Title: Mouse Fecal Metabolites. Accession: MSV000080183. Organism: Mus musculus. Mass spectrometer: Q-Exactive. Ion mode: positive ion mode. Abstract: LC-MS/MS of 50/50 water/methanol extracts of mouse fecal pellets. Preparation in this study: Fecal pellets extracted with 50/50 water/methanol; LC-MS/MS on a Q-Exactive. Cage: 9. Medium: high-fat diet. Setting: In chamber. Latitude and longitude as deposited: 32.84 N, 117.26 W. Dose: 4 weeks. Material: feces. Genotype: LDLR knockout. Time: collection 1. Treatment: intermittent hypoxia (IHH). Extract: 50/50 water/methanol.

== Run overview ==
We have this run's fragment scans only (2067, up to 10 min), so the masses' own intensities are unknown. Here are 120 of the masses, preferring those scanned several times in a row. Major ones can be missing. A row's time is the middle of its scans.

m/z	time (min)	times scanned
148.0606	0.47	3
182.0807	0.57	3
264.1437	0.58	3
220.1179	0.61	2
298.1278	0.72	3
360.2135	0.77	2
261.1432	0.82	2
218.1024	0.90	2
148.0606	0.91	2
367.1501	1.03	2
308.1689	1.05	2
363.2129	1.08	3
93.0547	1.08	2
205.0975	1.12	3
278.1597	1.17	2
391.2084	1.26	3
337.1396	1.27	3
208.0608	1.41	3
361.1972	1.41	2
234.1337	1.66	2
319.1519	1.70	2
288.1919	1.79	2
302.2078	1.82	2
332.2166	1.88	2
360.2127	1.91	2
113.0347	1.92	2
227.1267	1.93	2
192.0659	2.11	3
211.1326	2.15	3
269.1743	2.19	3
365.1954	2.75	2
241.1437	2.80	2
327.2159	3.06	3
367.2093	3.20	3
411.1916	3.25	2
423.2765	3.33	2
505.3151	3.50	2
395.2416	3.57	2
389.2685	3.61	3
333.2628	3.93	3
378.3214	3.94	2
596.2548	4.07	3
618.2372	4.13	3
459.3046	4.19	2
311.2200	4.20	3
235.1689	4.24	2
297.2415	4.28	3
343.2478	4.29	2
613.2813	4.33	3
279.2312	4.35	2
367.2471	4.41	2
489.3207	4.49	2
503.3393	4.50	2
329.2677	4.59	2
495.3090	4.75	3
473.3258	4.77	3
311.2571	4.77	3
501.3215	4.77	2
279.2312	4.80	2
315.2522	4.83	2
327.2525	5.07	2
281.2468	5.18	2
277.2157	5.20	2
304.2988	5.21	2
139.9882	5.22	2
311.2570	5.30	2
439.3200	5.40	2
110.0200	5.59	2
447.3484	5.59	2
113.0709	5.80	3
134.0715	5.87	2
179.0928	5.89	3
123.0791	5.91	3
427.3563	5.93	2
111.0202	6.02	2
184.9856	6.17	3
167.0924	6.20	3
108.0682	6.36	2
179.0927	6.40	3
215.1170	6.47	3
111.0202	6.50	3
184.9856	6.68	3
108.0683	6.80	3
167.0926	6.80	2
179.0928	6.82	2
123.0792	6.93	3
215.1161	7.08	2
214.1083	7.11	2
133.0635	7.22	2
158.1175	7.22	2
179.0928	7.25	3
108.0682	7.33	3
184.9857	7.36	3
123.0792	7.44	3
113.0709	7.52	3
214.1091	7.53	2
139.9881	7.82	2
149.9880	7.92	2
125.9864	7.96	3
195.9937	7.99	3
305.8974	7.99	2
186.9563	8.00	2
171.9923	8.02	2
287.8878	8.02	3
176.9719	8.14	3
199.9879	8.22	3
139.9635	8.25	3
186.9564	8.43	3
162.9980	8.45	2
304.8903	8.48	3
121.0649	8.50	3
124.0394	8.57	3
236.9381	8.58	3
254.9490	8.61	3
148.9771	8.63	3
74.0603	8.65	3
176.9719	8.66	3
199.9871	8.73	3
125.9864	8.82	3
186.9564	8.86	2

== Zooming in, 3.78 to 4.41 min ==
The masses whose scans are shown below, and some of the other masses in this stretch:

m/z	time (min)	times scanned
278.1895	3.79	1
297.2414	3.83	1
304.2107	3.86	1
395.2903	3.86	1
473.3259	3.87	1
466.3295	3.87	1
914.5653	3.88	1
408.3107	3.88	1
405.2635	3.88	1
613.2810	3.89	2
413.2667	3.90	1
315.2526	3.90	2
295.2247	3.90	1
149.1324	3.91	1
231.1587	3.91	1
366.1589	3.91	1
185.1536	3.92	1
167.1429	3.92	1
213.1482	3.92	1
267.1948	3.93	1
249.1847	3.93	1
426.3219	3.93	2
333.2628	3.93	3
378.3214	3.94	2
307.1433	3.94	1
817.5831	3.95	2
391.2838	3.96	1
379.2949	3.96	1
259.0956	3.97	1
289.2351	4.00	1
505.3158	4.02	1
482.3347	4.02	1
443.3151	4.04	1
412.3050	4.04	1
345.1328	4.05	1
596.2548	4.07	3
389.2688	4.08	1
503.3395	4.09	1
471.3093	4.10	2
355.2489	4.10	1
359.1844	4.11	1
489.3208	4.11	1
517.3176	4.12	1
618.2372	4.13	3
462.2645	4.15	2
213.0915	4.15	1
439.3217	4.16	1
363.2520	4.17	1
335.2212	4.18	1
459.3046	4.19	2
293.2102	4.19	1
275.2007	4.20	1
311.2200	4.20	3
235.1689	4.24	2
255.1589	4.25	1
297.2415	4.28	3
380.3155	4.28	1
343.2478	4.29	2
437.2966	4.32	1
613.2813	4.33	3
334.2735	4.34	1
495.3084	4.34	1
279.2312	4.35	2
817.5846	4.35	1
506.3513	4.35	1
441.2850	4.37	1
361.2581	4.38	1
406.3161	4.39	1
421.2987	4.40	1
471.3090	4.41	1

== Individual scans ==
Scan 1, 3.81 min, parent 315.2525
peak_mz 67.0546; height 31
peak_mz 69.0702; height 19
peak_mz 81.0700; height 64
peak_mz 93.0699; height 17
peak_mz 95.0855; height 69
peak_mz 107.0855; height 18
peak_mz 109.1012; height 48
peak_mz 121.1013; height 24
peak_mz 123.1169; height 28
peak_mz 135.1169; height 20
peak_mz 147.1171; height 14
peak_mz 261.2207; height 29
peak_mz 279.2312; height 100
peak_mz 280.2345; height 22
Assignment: Ion C18H35O4+, likely [M+H]+ of C18H34O4; structure open.
Chance of each structure for C18H34O4 [M+H]+:
18-hydroxy-(9,10)-epoxy-octadecanoate, O=C(O)CCCCCCCC1OC1CCCCCCCCO, p=10%
not listed, p=90%
Fragment ions:
279.2312: C18H31O2+ (loss of 2 H2O)
261.2207: C18H29O+ (loss of 3 H2O)
147.1171: C11H15+
135.1169: C10H15+
123.1169: C9H15+ (loss of C9H20O4)
121.1013: C9H13+
109.1012: C8H13+
107.0855: C8H11+
95.0855: C7H11+
93.0699: C7H9+
81.0700: C6H9+
69.0702: C5H9+
67.0546: C5H7+

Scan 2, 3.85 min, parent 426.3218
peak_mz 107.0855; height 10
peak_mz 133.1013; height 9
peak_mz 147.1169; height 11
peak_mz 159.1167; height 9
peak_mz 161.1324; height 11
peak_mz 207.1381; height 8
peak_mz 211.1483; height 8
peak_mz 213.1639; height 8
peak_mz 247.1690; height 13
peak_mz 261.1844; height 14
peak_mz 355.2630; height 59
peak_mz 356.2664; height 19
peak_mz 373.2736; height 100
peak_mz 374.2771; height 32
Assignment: [M+NH4]+ of C24H40O5: cholic acid, CC(CCC(=O)O)C1CCC2C3C(O)CC4CC(O)CCC4(C)C3CC(O)C12C, or an isomer much like it. Likely class: Steroids and steroid derivatives.
Chance of each structure for C24H40O5 [M+NH4]+:
cholic acid, CC(CCC(=O)O)C1CCC2C3C(O)CC4CC(O)CCC4(C)C3CC(O)C12C, p=44%
Muricholic acid, CC(CCC(=O)O)C1CCC2C3C(O)C(O)C4CC(O)CCC4(C)C3CCC12C, p=10%
CC(CCC(=O)O)C1C(O)CC2C3C(O)CC4CCCCC4(C)C3CC(O)C21C, p=7%
CC(CCC(=O)O)C1CC(O)C2C3CCC4CC(O)CCC4(C)C3C(O)CC12C, p=5%
1,3,12-Trihydroxycholan-24-oic acid, CC(CCC(=O)O)C1CCC2C3CCC4CC(O)CC(O)C4(C)C3CC(O)C12C, p=4%
not listed, p=30%
Fragment ions:
373.2736: C24H37O3+ (loss of 2 H2O + NH3)
355.2630: C24H35O2+
213.1639: C16H21+
211.1483: C16H19+
207.1381: C13H19O2+
161.1324: C12H17+
159.1167: C12H15+
147.1169: C11H15+
133.1013: C10H13+
107.0855: C8H11+

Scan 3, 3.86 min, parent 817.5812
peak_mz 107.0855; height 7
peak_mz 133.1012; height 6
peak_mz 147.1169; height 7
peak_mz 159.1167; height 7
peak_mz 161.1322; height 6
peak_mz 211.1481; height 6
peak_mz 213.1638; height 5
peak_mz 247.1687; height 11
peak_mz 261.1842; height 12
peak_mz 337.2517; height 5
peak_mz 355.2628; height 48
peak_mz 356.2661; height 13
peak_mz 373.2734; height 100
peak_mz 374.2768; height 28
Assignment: Appears at about the same time as scan 2, and together they fit one molecule, C24H40O5, as [M+NH4]+ there and [2M+H]+ here. That would make the ion C48H81O10+.
Fragment ions:
373.2734: C24H37O3+
355.2628: C24H35O2+
337.2517: C24H33O+
261.1842: C17H25O2+
247.1687: C16H23O2+
213.1638: C16H21+
211.1481: C16H19+
161.1322: C12H17+
159.1167: C12H15+
147.1169: C11H15+
133.1012: C10H13+
107.0855: C8H11+

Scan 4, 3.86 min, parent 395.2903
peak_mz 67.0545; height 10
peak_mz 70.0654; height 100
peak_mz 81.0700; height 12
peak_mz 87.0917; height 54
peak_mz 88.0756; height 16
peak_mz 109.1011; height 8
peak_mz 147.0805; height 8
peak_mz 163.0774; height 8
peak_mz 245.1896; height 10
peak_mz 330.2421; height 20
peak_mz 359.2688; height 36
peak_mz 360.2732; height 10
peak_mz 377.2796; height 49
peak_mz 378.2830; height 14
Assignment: Ion C22H39N2O4+, likely [M+H]+ of C22H38N2O4; structure open.
Fragment ions:
377.2796: C22H37N2O3+ (loss of H2O)
359.2688: C22H35N2O2+ (loss of 2 H2O)
330.2421: C21H32NO2+
245.1896: C17H25O+ (loss of C5H14N2O3)
147.0805: C10H11O+
109.1011: C8H13+
88.0756: C4H10NO+
87.0917: C4H11N2+
81.0700: C6H9+
70.0654: C4H8N+
67.0545: C5H7+

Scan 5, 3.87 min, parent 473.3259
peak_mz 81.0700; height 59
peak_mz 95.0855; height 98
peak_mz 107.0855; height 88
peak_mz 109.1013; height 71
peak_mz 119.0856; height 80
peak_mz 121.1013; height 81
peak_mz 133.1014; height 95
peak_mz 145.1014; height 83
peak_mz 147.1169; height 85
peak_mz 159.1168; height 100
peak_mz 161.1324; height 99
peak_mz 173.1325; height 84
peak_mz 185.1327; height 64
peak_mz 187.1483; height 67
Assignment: The ion is C29H45O5+.
Fragment ions:
187.1483: C14H19+
185.1327: C14H17+
173.1325: C13H17+
161.1324: C12H17+
159.1168: C12H15+
147.1169: C11H15+
145.1014: C11H13+
133.1014: C10H13+
121.1013: C9H13+
119.0856: C9H11+
109.1013: C8H13+
107.0855: C8H11+
95.0855: C7H11+
81.0700: C6H9+

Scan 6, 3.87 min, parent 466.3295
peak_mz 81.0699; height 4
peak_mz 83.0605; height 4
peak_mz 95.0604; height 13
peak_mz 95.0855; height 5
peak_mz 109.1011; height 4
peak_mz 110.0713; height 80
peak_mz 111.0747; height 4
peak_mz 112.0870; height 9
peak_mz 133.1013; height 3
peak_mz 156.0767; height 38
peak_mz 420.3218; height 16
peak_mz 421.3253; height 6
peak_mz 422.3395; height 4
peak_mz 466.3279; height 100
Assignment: Tentative composition C25H44N3O5+.
Chance of each structure for C25H43N3O5 [M+H]+:
O=C(O)CCCCCCCCCCCCCCCCCC(=O)NC(Cc1cnc[nH]1)C(=O)O (in silico), p=10%
not listed, p=90%
Fragment ions:
466.3279: precursor
422.3395: C24H44N3O3+ (loss of CO2)
420.3218: C24H42N3O3+ (loss of CH2O2)
156.0767: C6H10N3O2+
112.0870: C5H10N3+
110.0713: C5H8N3+
109.1011: C8H13+
95.0855: C7H11+
95.0604: C5H7N2+
83.0605: C4H7N2+
81.0699: C6H9+

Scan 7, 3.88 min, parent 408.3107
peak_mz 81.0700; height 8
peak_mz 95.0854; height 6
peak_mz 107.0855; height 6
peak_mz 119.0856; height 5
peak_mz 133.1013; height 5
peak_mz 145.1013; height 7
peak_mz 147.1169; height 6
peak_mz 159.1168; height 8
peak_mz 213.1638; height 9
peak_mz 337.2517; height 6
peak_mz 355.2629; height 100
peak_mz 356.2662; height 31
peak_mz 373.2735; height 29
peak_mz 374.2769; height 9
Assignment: Tentatively 7alpha-hydroxy-3-oxo-5beta-cholan-24-oate, CC(CCC(=O)O)C1CCC2C3C(O)CC4CC(=O)CCC4(C)C3CCC12C or a related isomer (C24H38O4, [M+NH4]+). Likely class: Steroids and steroid derivatives.
Fragment ions:
373.2735: C24H37O3+ (loss of H2O + NH3)
355.2629: C24H35O2+ (loss of 2 H2O + NH3)
337.2517: C24H33O+
213.1638: C16H21+
159.1168: C12H15+
147.1169: C11H15+
145.1013: C11H13+
133.1013: C10H13+
119.0856: C9H11+
107.0855: C8H11+
95.0854: C7H11+
81.0700: C6H9+

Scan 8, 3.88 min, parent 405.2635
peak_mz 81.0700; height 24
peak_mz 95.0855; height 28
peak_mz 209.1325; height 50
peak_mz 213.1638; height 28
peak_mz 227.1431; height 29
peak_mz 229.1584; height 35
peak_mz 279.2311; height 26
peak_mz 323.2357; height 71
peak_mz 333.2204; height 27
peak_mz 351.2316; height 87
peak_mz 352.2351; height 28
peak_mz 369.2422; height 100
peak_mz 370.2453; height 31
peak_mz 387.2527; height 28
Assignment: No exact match. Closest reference: 12-Ketolithocholic acid, CC(CCC(=O)O)C1CCC2C3CCC4CC(O)CCC4(C)C3CC(=O)C12C ([M+H]+ 391.2843), shifted by +13.9793 (+O -H2). Formula C24H36O5, [M+H]+. Treat the relationship as a lead only.
Fragment ions:
387.2527: C24H35O4+ (loss of H2O)
369.2422: C24H33O3+ (loss of 2 H2O)
351.2316: C24H31O2+ (loss of 3 H2O)
333.2204: C24H29O+
323.2357: C23H31O+
229.1584: C16H21O+ (loss of C8H16O4)
227.1431: C16H19O+ (loss of C8H18O4)
213.1638: C16H21+ (loss of C8H16O5)
209.1325: C16H17+
95.0855: C7H11+
81.0700: C6H9+

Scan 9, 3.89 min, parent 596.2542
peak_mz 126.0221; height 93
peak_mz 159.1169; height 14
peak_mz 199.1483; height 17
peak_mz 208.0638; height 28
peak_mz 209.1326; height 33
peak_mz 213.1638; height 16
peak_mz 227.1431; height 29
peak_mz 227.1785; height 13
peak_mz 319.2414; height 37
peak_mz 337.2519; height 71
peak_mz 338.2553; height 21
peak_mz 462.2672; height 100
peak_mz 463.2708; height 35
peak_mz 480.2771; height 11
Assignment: Tentatively 3-Sulfocholyltaurine, CC(CCC(=O)NCCS(=O)(=O)O)C1CCC2C3C(O)CC4CC(OS(=O)(=O)O)CCC4(C)C3CC(O)C12C or a related isomer (C26H45NO10S2, [M+H]+). Likely class: Steroids and steroid derivatives.
Chance of each structure for C26H45NO10S2 [M+H]+:
3-Sulfocholyltaurine, CC(CCC(=O)NCCS(=O)(=O)O)C1CCC2C3C(O)CC4CC(OS(=O)(=O)O)CCC4(C)C3CC(O)C12C, p=40%
CC(CCC(=O)NCCS(=O)(=O)O)C1CCC2C3C(OS(=O)(=O)O)CC4CC(O)CCC4(C)C3CC(O)C12C, p=13%
CC(CCC(=O)NCCS(=O)(=O)O)C1CCC2C3C(OS(=O)(=O)O)C(O)C4CC(O)CCC4(C)C3CCC12C, p=6%
not listed, p=41%
Fragment ions:
480.2771: C22H42NO10+ (loss of C4H4S2)
337.2519: C24H33O+
319.2414: C24H31+
227.1785: C17H23+
227.1431: C16H19O+
213.1638: C16H21+
209.1326: C16H17+
208.0638: C7H14NO4S+
199.1483: C15H19+
159.1169: C12H15+
126.0221: C2H8NO3S+

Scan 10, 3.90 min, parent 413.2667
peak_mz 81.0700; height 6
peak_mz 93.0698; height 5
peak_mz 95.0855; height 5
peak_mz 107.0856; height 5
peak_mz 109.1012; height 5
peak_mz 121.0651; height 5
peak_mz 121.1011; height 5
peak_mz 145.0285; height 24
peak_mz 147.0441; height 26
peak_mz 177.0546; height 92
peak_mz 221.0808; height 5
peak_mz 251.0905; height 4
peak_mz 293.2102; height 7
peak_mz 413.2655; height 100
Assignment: Elutes with scan 7, and together they fit one molecule, C24H38O4, as [M+NH4]+ there and [M+Na]+ here. The ion is then C24H38NaO4+.
Fragment ions:
413.2655: precursor
221.0808: C12H13O4+ (loss of C12H25Na)
177.0546: C10H9O3+
147.0441: C9H7O2+
145.0285: C9H5O2+
121.1011: C9H13+
121.0651: C8H9O+
109.1012: C8H13+
107.0856: C8H11+
95.0855: C7H11+
93.0698: C7H9+
81.0700: C6H9+

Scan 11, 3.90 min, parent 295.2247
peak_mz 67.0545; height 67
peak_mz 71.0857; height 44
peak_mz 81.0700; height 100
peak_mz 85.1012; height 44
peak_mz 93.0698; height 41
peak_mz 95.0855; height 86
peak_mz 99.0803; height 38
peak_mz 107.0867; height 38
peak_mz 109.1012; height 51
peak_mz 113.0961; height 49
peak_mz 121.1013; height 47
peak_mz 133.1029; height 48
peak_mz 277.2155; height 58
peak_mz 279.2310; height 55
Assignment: The ion is C18H31O3+.
Fragment ions:
277.2155: C18H29O2+ (loss of H2O)
121.1013: C9H13+ (loss of C9H18O3)
113.0961: C7H13O+ (loss of C11H18O2)
109.1012: C8H13+ (loss of C10H18O3)
107.0867: C8H11+ (loss of C10H20O3)
99.0803: C6H11O+ (loss of C12H20O2)
95.0855: C7H11+
93.0698: C7H9+
85.1012: C6H13+
81.0700: C6H9+
71.0857: C5H11+
67.0545: C5H7+

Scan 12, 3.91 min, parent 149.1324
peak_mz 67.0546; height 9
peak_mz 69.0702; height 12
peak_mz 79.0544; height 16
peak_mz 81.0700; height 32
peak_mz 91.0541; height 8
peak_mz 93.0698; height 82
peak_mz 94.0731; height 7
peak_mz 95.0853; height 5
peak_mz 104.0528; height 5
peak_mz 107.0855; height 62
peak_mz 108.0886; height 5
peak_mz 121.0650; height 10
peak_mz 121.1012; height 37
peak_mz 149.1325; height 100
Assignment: The ion is C11H17+.
Fragment ions:
149.1325: precursor
121.1012: C9H13+ (loss of C2H4)
107.0855: C8H11+ (loss of C3H6)
95.0853: C7H11+ (loss of C4H6)
93.0698: C7H9+ (loss of C4H8)
91.0541: C7H7+ (loss of C4H10)
81.0700: C6H9+ (loss of C5H8)
79.0544: C6H7+ (loss of C5H10)
69.0702: C5H9+ (loss of C6H8)
67.0546: C5H7+ (loss of C6H10)

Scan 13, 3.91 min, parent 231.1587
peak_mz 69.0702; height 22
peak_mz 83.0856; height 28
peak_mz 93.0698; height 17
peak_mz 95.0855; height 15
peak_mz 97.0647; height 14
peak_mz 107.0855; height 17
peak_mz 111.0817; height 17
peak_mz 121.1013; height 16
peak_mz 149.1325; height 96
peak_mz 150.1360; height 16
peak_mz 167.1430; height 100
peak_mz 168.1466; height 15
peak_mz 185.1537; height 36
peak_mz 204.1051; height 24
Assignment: The ion is C12H23O4+. Likely class: Fatty Acyls.
Fragment ions:
185.1537: C11H21O2+ (loss of CH2O2)
167.1430: C11H19O+ (loss of CH2O2 + H2O)
149.1325: C11H17+
121.1013: C9H13+
111.0817: C7H11O+ (loss of C5H12O3)
107.0855: C8H11+
97.0647: C6H9O+ (loss of C6H14O3)
95.0855: C7H11+ (loss of C5H12O4)
93.0698: C7H9+
83.0856: C6H11+ (loss of C6H12O4)
69.0702: C5H9+ (loss of C7H14O4)

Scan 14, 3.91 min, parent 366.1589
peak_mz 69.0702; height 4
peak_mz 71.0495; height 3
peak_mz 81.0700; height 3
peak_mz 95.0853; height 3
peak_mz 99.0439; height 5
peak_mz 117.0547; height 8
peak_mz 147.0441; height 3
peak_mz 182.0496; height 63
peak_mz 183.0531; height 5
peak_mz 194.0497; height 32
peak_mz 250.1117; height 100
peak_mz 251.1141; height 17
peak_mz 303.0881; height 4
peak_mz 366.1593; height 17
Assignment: Ion C16H24N5O3S+, likely [M+H]+ of C16H23N5O3S; structure open. Likely class: Purine nucleosides.
Chance of each structure for C16H23N5O3S [M+H]+:
CSc1nc(NCC=C(C)C)c2ncn(C3CC(O)C(CO)O3)c2n1 (in silico), p=19%
not listed, p=81%
Fragment ions:
366.1593: precursor
250.1117: C11H16N5S+ (loss of C5H8O3)
194.0497: C7H8N5S+ (loss of C9H16O3)
182.0496: C6H8N5S+ (loss of C10H16O3)
117.0547: C5H9O3+
99.0439: C5H7O2+

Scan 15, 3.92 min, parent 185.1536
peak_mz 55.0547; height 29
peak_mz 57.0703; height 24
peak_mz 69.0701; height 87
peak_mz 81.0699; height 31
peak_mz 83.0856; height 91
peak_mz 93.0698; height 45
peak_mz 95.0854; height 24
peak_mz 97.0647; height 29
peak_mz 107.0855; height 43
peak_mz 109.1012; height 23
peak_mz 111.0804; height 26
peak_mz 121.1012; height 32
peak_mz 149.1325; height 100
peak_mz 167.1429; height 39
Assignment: The ion is C11H21O2+.
Fragment ions:
167.1429: C11H19O+ (loss of H2O)
149.1325: C11H17+ (loss of 2 H2O)
121.1012: C9H13+
111.0804: C7H11O+ (loss of C4H10O)
109.1012: C8H13+ (loss of C3H8O2)
107.0855: C8H11+
97.0647: C6H9O+ (loss of C5H12O)
95.0854: C7H11+ (loss of C4H10O2)
93.0698: C7H9+
83.0856: C6H11+ (loss of C5H10O2)
81.0699: C6H9+ (loss of C5H12O2)
69.0701: C5H9+ (loss of C6H12O2)
57.0703: C4H9+ (loss of C7H12O2)
55.0547: C4H7+ (loss of C7H14O2)

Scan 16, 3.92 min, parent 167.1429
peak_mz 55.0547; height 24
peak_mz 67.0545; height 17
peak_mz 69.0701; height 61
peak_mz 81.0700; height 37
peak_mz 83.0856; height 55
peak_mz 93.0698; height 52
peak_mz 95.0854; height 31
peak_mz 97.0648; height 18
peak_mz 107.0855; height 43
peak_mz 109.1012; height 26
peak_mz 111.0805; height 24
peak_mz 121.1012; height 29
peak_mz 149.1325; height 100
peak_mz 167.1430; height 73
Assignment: The ion is C11H19O+.
Fragment ions:
167.1430: precursor
149.1325: C11H17+ (loss of H2O)
121.1012: C9H13+ (loss of C2H6O)
111.0805: C7H11O+ (loss of C4H8)
109.1012: C8H13+ (loss of C3H6O)
107.0855: C8H11+ (loss of C3H8O)
97.0648: C6H9O+ (loss of C5H10)
95.0854: C7H11+ (loss of C4H8O)
93.0698: C7H9+ (loss of C4H10O)
83.0856: C6H11+ (loss of C5H8O)
81.0700: C6H9+ (loss of C5H10O)
69.0701: C5H9+ (loss of C6H10O)
67.0545: C5H7+ (loss of C6H12O)
55.0547: C4H7+ (loss of C7H12O)

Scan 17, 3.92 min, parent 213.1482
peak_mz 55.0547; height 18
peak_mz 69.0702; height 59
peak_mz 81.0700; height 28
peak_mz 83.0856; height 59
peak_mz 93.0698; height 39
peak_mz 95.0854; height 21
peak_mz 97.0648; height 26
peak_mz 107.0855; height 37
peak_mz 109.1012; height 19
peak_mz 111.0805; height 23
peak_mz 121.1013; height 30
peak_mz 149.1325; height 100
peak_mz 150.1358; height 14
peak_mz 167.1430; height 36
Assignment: [M+H-H2O]+, C12H22O4, C(CCCCCCCCCC(=O)O)C(=O)O, Dodecanedioic acid [level 2] Chain, branch and double-bond positions are not determined. Compound class: Fatty Acyls.
Fragment ions:
167.1430: C11H19O+ (loss of CH2O2)
149.1325: C11H17+ (loss of CH2O2 + H2O)
121.1013: C9H13+ (loss of C3H8O3)
111.0805: C7H11O+ (loss of C5H10O2)
109.1012: C8H13+ (loss of C4H8O3)
107.0855: C8H11+ (loss of C4H10O3)
97.0648: C6H9O+ (loss of C6H12O2)
95.0854: C7H11+ (loss of C5H10O3)
93.0698: C7H9+ (loss of C5H12O3)
83.0856: C6H11+ (loss of C6H10O3)
81.0700: C6H9+ (loss of C6H12O3)
69.0702: C5H9+ (loss of C7H12O3)
55.0547: C4H7+ (loss of C8H14O3)

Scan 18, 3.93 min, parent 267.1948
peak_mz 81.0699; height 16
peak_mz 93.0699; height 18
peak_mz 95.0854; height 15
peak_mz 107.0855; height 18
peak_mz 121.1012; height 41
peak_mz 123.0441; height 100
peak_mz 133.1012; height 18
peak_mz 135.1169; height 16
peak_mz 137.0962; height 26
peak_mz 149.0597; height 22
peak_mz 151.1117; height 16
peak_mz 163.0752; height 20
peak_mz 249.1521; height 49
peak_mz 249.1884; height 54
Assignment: The ion is C16H27O3+.
Fragment ions:
151.1117: C10H15O+ (loss of C6H12O2)
137.0962: C9H13O+ (loss of C7H14O2)
135.1169: C10H15+ (loss of C6H12O3)
133.1012: C10H13+ (loss of C6H14O3)
123.0441: C7H7O2+ (loss of C9H20O)
121.1012: C9H13+ (loss of C7H14O3)
107.0855: C8H11+ (loss of C8H16O3)
95.0854: C7H11+ (loss of C9H16O3)
93.0699: C7H9+ (loss of C9H18O3)
81.0699: C6H9+ (loss of C10H18O3)

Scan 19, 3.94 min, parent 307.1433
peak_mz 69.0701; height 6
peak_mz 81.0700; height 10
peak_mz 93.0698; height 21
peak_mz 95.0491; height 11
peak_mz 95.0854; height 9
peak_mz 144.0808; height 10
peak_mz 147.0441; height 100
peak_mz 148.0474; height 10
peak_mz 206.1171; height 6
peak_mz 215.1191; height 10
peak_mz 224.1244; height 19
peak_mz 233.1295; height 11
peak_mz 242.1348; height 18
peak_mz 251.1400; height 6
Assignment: Ion C19H19N2O2+, likely [M+H]+ of C19H18N2O2; structure open.
Fragment ions:
215.1191: C13H15N2O+ (loss of C6H4O)
147.0441: C9H7O2+ (loss of C10H12N2)
144.0808: C10H10N+ (loss of C9H9NO2)
95.0854: C7H11+
95.0491: C6H7O+
93.0698: C7H9+
81.0700: C6H9+
69.0701: C5H9+

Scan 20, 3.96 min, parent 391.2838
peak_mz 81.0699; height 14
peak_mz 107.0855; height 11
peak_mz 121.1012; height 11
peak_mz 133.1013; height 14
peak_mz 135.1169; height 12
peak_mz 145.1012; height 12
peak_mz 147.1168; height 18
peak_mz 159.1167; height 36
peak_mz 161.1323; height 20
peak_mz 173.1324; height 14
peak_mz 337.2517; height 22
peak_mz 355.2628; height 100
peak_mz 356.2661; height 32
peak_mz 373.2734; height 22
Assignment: Likely cholic acid, CC(CCC(=O)O)C1CCC2C3C(O)CC4CC(O)CCC4(C)C3CC(O)C12C or a close isomer (C24H40O5, [M+H-H2O]+). Likely class: Steroids and steroid derivatives.
Chance of each structure:
cholic acid, CC(CCC(=O)O)C1CCC2C3C(O)CC4CC(O)CCC4(C)C3CC(O)C12C as [M+H-H2O]+, p=35%
CC(CCC(=O)O)C1CCC2C3CCC4CC(O)CCC4(C)C34OC4CC12C as [M+H]+, p=4%
3beta-Hydroxy-11-oxo-5beta-cholan-24-oic Acid, CC(CCC(=O)O)C1CCC2C3CCC4CC(O)CCC4(C)C3C(=O)CC12C as [M+H]+, p=4%
CC(CCC(=O)O)C1CCC2C3C(O)CC4CC(O)CCC4(C)C3C(O)CC12C as [M+H-H2O]+, p=4%
3alpha,12alpha,15alpha-Trihydroxy-5beta-cholan-24-oic Acid, CC(CCC(=O)O)C1CC(O)C2C3CCC4CC(O)CCC4(C)C3CC(O)C12C as [M+H-H2O]+, p=4%
not listed, p=49%
Fragment ions:
373.2734: C24H37O3+ (loss of H2O)
355.2628: C24H35O2+ (loss of 2 H2O)
337.2517: C24H33O+ (loss of 3 H2O)
173.1324: C13H17+
161.1323: C12H17+
159.1167: C12H15+
147.1168: C11H15+
145.1012: C11H13+
135.1169: C10H15+
133.1013: C10H13+
121.1012: C9H13+
107.0855: C8H11+
81.0699: C6H9+

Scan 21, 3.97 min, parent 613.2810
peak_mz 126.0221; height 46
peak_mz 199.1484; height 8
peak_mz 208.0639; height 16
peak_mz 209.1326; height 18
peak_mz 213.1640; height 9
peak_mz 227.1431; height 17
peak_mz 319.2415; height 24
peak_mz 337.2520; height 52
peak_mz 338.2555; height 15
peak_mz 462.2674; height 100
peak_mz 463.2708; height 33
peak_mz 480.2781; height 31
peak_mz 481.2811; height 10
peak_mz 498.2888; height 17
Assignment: Tentatively 3-Sulfocholyltaurine, CC(CCC(=O)NCCS(=O)(=O)O)C1CCC2C3C(O)CC4CC(OS(=O)(=O)O)CCC4(C)C3CC(O)C12C or a related isomer (C26H45NO10S2, [M+NH4]+). Likely class: Steroids and steroid derivatives.
Chance of each structure for C26H45NO10S2 [M+NH4]+:
3-Sulfocholyltaurine, CC(CCC(=O)NCCS(=O)(=O)O)C1CCC2C3C(O)CC4CC(OS(=O)(=O)O)CCC4(C)C3CC(O)C12C, p=28%
CC(CCC(=O)NCCS(=O)(=O)O)C1CCC2C3C(OS(=O)(=O)O)CC4CC(O)CCC4(C)C3CC(O)C12C, p=14%
CC(CCC(=O)NCCS(=O)(=O)O)C1CCC2C3C(O)CC4CC(O)CCC4(C)C3CC(OS(=O)(=O)O)C12C (in silico), p=3%
not listed, p=55%
Fragment ions:
498.2888: C23H48NO6S2+ (loss of C3HNO4)
227.1431: C16H19O+
213.1640: C16H21+
208.0639: C7H14NO4S+
199.1484: C15H19+
126.0221: C2H8NO3S+

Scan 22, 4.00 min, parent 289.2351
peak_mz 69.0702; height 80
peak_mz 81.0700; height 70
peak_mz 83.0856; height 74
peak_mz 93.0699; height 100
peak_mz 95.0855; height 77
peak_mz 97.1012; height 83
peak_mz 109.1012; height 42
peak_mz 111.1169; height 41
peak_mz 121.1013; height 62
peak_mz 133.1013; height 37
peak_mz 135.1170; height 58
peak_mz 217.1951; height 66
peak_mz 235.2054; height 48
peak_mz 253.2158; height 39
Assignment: Ion C16H33O4+, likely [M+H]+ of C16H32O4; structure open. Likely class: Fatty Acyls.
Chance of each structure for C16H32O4 [M+H]+:
10,16-dihydroxyhexadecanoic acid, O=C(O)CCCCCCCCC(O)CCCCCCO, p=13%
9,16-dihydroxy-palmitic acid, O=C(O)CCCCCCCC(O)CCCCCCCO, p=5%
11,16-dihydroxyhexadecanoic acid, O=C(O)CCCCCCCCCC(O)CCCCCO, p=3%
not listed, p=79%
Fragment ions:
253.2158: C16H29O2+ (loss of 2 H2O)
235.2054: C16H27O+ (loss of 3 H2O)
217.1951: C16H25+
135.1170: C10H15+
133.1013: C10H13+
121.1013: C9H13+
111.1169: C8H15+ (loss of C8H18O4)
109.1012: C8H13+
97.1012: C7H13+ (loss of C9H20O4)
95.0855: C7H11+
93.0699: C7H9+
83.0856: C6H11+
81.0700: C6H9+
69.0702: C5H9+

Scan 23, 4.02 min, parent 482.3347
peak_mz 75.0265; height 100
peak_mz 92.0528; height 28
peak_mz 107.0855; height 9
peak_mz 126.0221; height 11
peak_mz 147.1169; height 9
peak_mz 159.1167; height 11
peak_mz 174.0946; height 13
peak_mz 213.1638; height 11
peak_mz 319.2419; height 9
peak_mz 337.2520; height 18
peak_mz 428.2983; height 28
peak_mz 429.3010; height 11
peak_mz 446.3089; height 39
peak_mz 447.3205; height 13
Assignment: Small ions: 159.1167 C12H15+, 147.1169 C11H15+, 107.0855 C8H11+. Formula: undetermined. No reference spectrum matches.

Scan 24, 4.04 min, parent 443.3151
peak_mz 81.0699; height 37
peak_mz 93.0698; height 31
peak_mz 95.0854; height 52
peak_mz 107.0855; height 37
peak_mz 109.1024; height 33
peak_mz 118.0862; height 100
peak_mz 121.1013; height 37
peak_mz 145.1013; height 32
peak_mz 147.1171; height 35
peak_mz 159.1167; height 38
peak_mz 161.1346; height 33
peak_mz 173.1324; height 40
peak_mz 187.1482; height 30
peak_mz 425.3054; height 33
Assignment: Neutral losses: H2O to 425.3054. Small ions: 173.1324 C13H17+, 159.1167 C12H15+, 147.1171 C11H15+, 145.1013 C11H13+, 121.1013 C9H13+, 118.0862 C5H12NO2+, 109.1024 C8H13+, 107.0855 C8H11+, 95.0854 C7H11+, 93.0698 C7H9+, 81.0699 C6H9+. Formula: undetermined. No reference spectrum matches.

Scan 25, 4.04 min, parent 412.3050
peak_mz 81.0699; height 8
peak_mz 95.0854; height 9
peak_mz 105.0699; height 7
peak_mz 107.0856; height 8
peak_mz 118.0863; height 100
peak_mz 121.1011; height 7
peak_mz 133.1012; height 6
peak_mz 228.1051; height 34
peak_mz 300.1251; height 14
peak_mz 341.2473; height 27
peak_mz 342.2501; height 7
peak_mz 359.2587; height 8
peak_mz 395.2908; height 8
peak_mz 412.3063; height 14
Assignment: The ion is C23H42NO5+. Likely class: Steroids and steroid derivatives. This scan alone may not settle the call.
Fragment ions:
412.3063: precursor
359.2587: C23H35O3+ (loss of 2 H2O + NH3)
341.2473: C23H33O2+
133.1012: C10H13+
121.1011: C9H13+
107.0856: C8H11+
105.0699: C8H9+
95.0854: C7H11+
81.0699: C6H9+

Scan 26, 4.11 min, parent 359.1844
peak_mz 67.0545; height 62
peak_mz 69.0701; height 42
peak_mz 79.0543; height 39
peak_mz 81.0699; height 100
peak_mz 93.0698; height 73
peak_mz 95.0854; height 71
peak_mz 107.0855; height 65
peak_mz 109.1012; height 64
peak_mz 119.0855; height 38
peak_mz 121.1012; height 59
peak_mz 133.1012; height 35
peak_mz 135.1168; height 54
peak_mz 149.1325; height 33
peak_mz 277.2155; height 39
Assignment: Tentative composition C19H28NaO5+.
Fragment ions:
149.1325: C11H17+
135.1168: C10H15+
133.1012: C10H13+
121.1012: C9H13+
119.0855: C9H11+
109.1012: C8H13+
107.0855: C8H11+
95.0854: C7H11+
93.0698: C7H9+
81.0699: C6H9+
79.0543: C6H7+
69.0701: C5H9+
67.0545: C5H7+

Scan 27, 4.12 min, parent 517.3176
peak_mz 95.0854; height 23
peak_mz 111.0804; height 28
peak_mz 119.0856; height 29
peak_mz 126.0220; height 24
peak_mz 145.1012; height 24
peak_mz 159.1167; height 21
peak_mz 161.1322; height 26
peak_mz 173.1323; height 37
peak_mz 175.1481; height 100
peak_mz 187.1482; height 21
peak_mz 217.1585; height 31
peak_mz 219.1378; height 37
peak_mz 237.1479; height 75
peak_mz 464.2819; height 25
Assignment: Ion C30H45O7+, likely [M+H]+ of C30H44O7; structure open.
Fragment ions:
237.1479: C14H21O3+
219.1378: C14H19O2+
217.1585: C15H21O+
187.1482: C14H19+
175.1481: C13H19+
173.1323: C13H17+
161.1322: C12H17+
159.1167: C12H15+
145.1012: C11H13+
119.0856: C9H11+
111.0804: C7H11O+
95.0854: C7H11+

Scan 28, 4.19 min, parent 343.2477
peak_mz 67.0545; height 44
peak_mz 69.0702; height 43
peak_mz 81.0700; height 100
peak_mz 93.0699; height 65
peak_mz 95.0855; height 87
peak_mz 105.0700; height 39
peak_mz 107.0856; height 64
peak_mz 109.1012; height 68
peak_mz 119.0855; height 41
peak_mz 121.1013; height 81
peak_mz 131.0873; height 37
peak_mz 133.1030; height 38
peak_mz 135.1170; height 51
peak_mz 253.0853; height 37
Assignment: Small ions: 135.1170 C10H15+, 121.1013 C9H13+, 119.0855 C9H11+, 109.1012 C8H13+, 107.0856 C8H11+, 105.0700 C8H9+, 95.0855 C7H11+, 93.0699 C7H9+, 81.0700 C6H9+, 69.0702 C5H9+, 67.0545 C5H7+. Formula: undetermined. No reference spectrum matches.

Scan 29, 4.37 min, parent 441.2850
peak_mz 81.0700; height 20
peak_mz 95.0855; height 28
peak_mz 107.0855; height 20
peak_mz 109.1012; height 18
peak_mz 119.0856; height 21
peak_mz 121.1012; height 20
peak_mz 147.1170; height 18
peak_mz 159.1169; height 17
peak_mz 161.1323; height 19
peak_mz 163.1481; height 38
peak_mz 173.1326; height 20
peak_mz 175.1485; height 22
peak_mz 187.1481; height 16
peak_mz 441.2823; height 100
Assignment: Tentative composition C24H41O7+. Another ion of the same compound would help confirm this.
Fragment ions:
441.2823: precursor
187.1481: C14H19+
175.1485: C13H19+
173.1326: C13H17+
163.1481: C12H19+
161.1323: C12H17+
159.1169: C12H15+
147.1170: C11H15+
121.1012: C9H13+
119.0856: C9H11+
109.1012: C8H13+
107.0855: C8H11+
95.0855: C7H11+
81.0700: C6H9+

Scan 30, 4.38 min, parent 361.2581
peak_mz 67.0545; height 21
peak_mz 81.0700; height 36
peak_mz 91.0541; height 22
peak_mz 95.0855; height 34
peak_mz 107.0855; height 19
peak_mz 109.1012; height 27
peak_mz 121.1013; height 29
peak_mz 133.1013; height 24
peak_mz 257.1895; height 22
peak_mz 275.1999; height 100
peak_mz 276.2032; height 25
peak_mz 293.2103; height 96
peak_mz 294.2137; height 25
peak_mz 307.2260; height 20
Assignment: Ion C19H37O6+, likely [M+H]+ of C19H36O6; structure open. Likely class: Fatty Acyls.
Fragment ions:
307.2260: C19H31O3+ (loss of 3 H2O)
293.2103: C18H29O3+
275.1999: C18H27O2+
257.1895: C18H25O+
133.1013: C10H13+
121.1013: C9H13+
109.1012: C8H13+
107.0855: C8H11+
95.0855: C7H11+
91.0541: C7H7+
81.0700: C6H9+
67.0545: C5H7+

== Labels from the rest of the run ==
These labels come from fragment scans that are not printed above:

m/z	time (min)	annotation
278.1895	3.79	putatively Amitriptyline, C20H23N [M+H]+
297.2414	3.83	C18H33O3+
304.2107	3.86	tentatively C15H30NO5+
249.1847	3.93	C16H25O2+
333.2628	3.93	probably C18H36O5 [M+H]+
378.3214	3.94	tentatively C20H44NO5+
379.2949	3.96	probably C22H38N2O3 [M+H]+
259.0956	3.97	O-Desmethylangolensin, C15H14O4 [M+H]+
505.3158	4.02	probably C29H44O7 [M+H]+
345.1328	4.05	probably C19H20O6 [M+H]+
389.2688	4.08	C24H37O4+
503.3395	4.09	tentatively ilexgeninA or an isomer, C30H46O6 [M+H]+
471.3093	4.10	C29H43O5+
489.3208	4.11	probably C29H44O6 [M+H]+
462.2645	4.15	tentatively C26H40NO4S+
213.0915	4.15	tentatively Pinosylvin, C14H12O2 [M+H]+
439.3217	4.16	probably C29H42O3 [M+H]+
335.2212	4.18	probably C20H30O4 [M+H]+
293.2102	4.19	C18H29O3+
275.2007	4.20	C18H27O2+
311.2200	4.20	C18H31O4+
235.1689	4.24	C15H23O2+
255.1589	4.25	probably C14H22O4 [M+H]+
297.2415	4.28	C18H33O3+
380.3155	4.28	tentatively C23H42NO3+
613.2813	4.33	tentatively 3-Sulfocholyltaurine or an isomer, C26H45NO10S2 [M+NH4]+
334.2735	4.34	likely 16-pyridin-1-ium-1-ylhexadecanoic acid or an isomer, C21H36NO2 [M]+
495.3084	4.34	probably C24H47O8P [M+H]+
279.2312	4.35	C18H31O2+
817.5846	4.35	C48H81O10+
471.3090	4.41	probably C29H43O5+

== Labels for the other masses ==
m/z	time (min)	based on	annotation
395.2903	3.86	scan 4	probably C22H38N2O4 [M+H]+
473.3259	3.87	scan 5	C29H45O5+
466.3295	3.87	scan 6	tentatively C25H44N3O5+
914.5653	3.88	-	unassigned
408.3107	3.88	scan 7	tentatively 7alpha-hydroxy-3-oxo-5beta-cholan-24-oate or an isomer, C24H38O4 [M+NH4]+
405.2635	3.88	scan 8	probably C24H36O5 [M+H]+
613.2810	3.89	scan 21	tentatively 3-Sulfocholyltaurine or an isomer, C26H45NO10S2 [M+NH4]+
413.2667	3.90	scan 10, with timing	probably [M+Na]+ of the molecule that gives 408.3107 (tentatively 7alpha-hydroxy-3-oxo-5beta-cholan-24-oate or an isomer)
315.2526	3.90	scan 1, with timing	probably [M+H-H2O]+ of the molecule that gives 333.2628 (C18H36O5)
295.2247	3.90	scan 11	C18H31O3+
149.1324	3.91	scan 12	C11H17+
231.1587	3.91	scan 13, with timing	probably [M+H]+ of the molecule that gives 213.1482 (putatively Dodecanedioic acid or an isomer)
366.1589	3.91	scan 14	probably C16H23N5O3S [M+H]+
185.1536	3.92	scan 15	C11H21O2+
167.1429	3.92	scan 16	C11H19O+
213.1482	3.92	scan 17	putatively Dodecanedioic acid or an isomer, C12H22O4 [M+H-H2O]+
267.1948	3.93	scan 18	C16H27O3+
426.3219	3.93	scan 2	cholic acid or an isomer, C24H40O5 [M+NH4]+
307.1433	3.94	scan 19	probably C19H18N2O2 [M+H]+
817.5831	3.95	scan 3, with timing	probably [2M+H]+ of the molecule that gives 426.3219 (cholic acid or an isomer)
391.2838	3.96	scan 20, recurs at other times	likely cholic acid or an isomer, C24H40O5 [M+H-H2O]+ (perhaps background, or a peak's tail)
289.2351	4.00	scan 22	probably C16H32O4 [M+H]+
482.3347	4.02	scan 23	unassigned
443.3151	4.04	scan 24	unassigned
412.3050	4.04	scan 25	probably C23H42NO5+
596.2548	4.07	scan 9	tentatively 3-Sulfocholyltaurine or an isomer, C26H45NO10S2 [M+H]+
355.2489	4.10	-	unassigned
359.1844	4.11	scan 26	tentatively C19H28NaO5+
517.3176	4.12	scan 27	probably C30H44O7 [M+H]+
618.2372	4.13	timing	probably [M+Na]+ of the molecule that gives 596.2548 (tentatively 3-Sulfocholyltaurine or an isomer)
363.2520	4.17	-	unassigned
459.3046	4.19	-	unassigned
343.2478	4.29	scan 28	unassigned
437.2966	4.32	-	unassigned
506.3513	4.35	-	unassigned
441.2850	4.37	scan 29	tentatively C24H41O7+
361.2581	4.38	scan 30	probably C19H36O6 [M+H]+
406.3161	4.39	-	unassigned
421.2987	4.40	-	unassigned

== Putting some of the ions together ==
- At 3.88 min, 2 masses probably come from one molecule, tentatively 7alpha-hydroxy-3-oxo-5beta-cholan-24-oate or an isomer (C24H38O4): 408.3107 [M+NH4]+ and 413.2667 [M+Na]+.
- At 3.92 min, 2 masses probably come from one molecule, putatively Dodecanedioic acid or an isomer (C12H22O4): 213.1482 [M+H-H2O]+ and 231.1587 [M+H]+.
- At 3.93 min, 2 masses probably come from one molecule, cholic acid or an isomer (C24H40O5): 426.3219 [M+NH4]+ and 817.5831 [2M+H]+.
- At 3.93 min, 2 masses probably come from one molecule, C18H36O5: 333.2628 [M+H]+ and 315.2526 [M+H-H2O]+.
- At 4.07 min, 2 masses probably come from one molecule, tentatively 3-Sulfocholyltaurine or an isomer (C26H45NO10S2): 596.2548 [M+H]+ and 618.2372 [M+Na]+.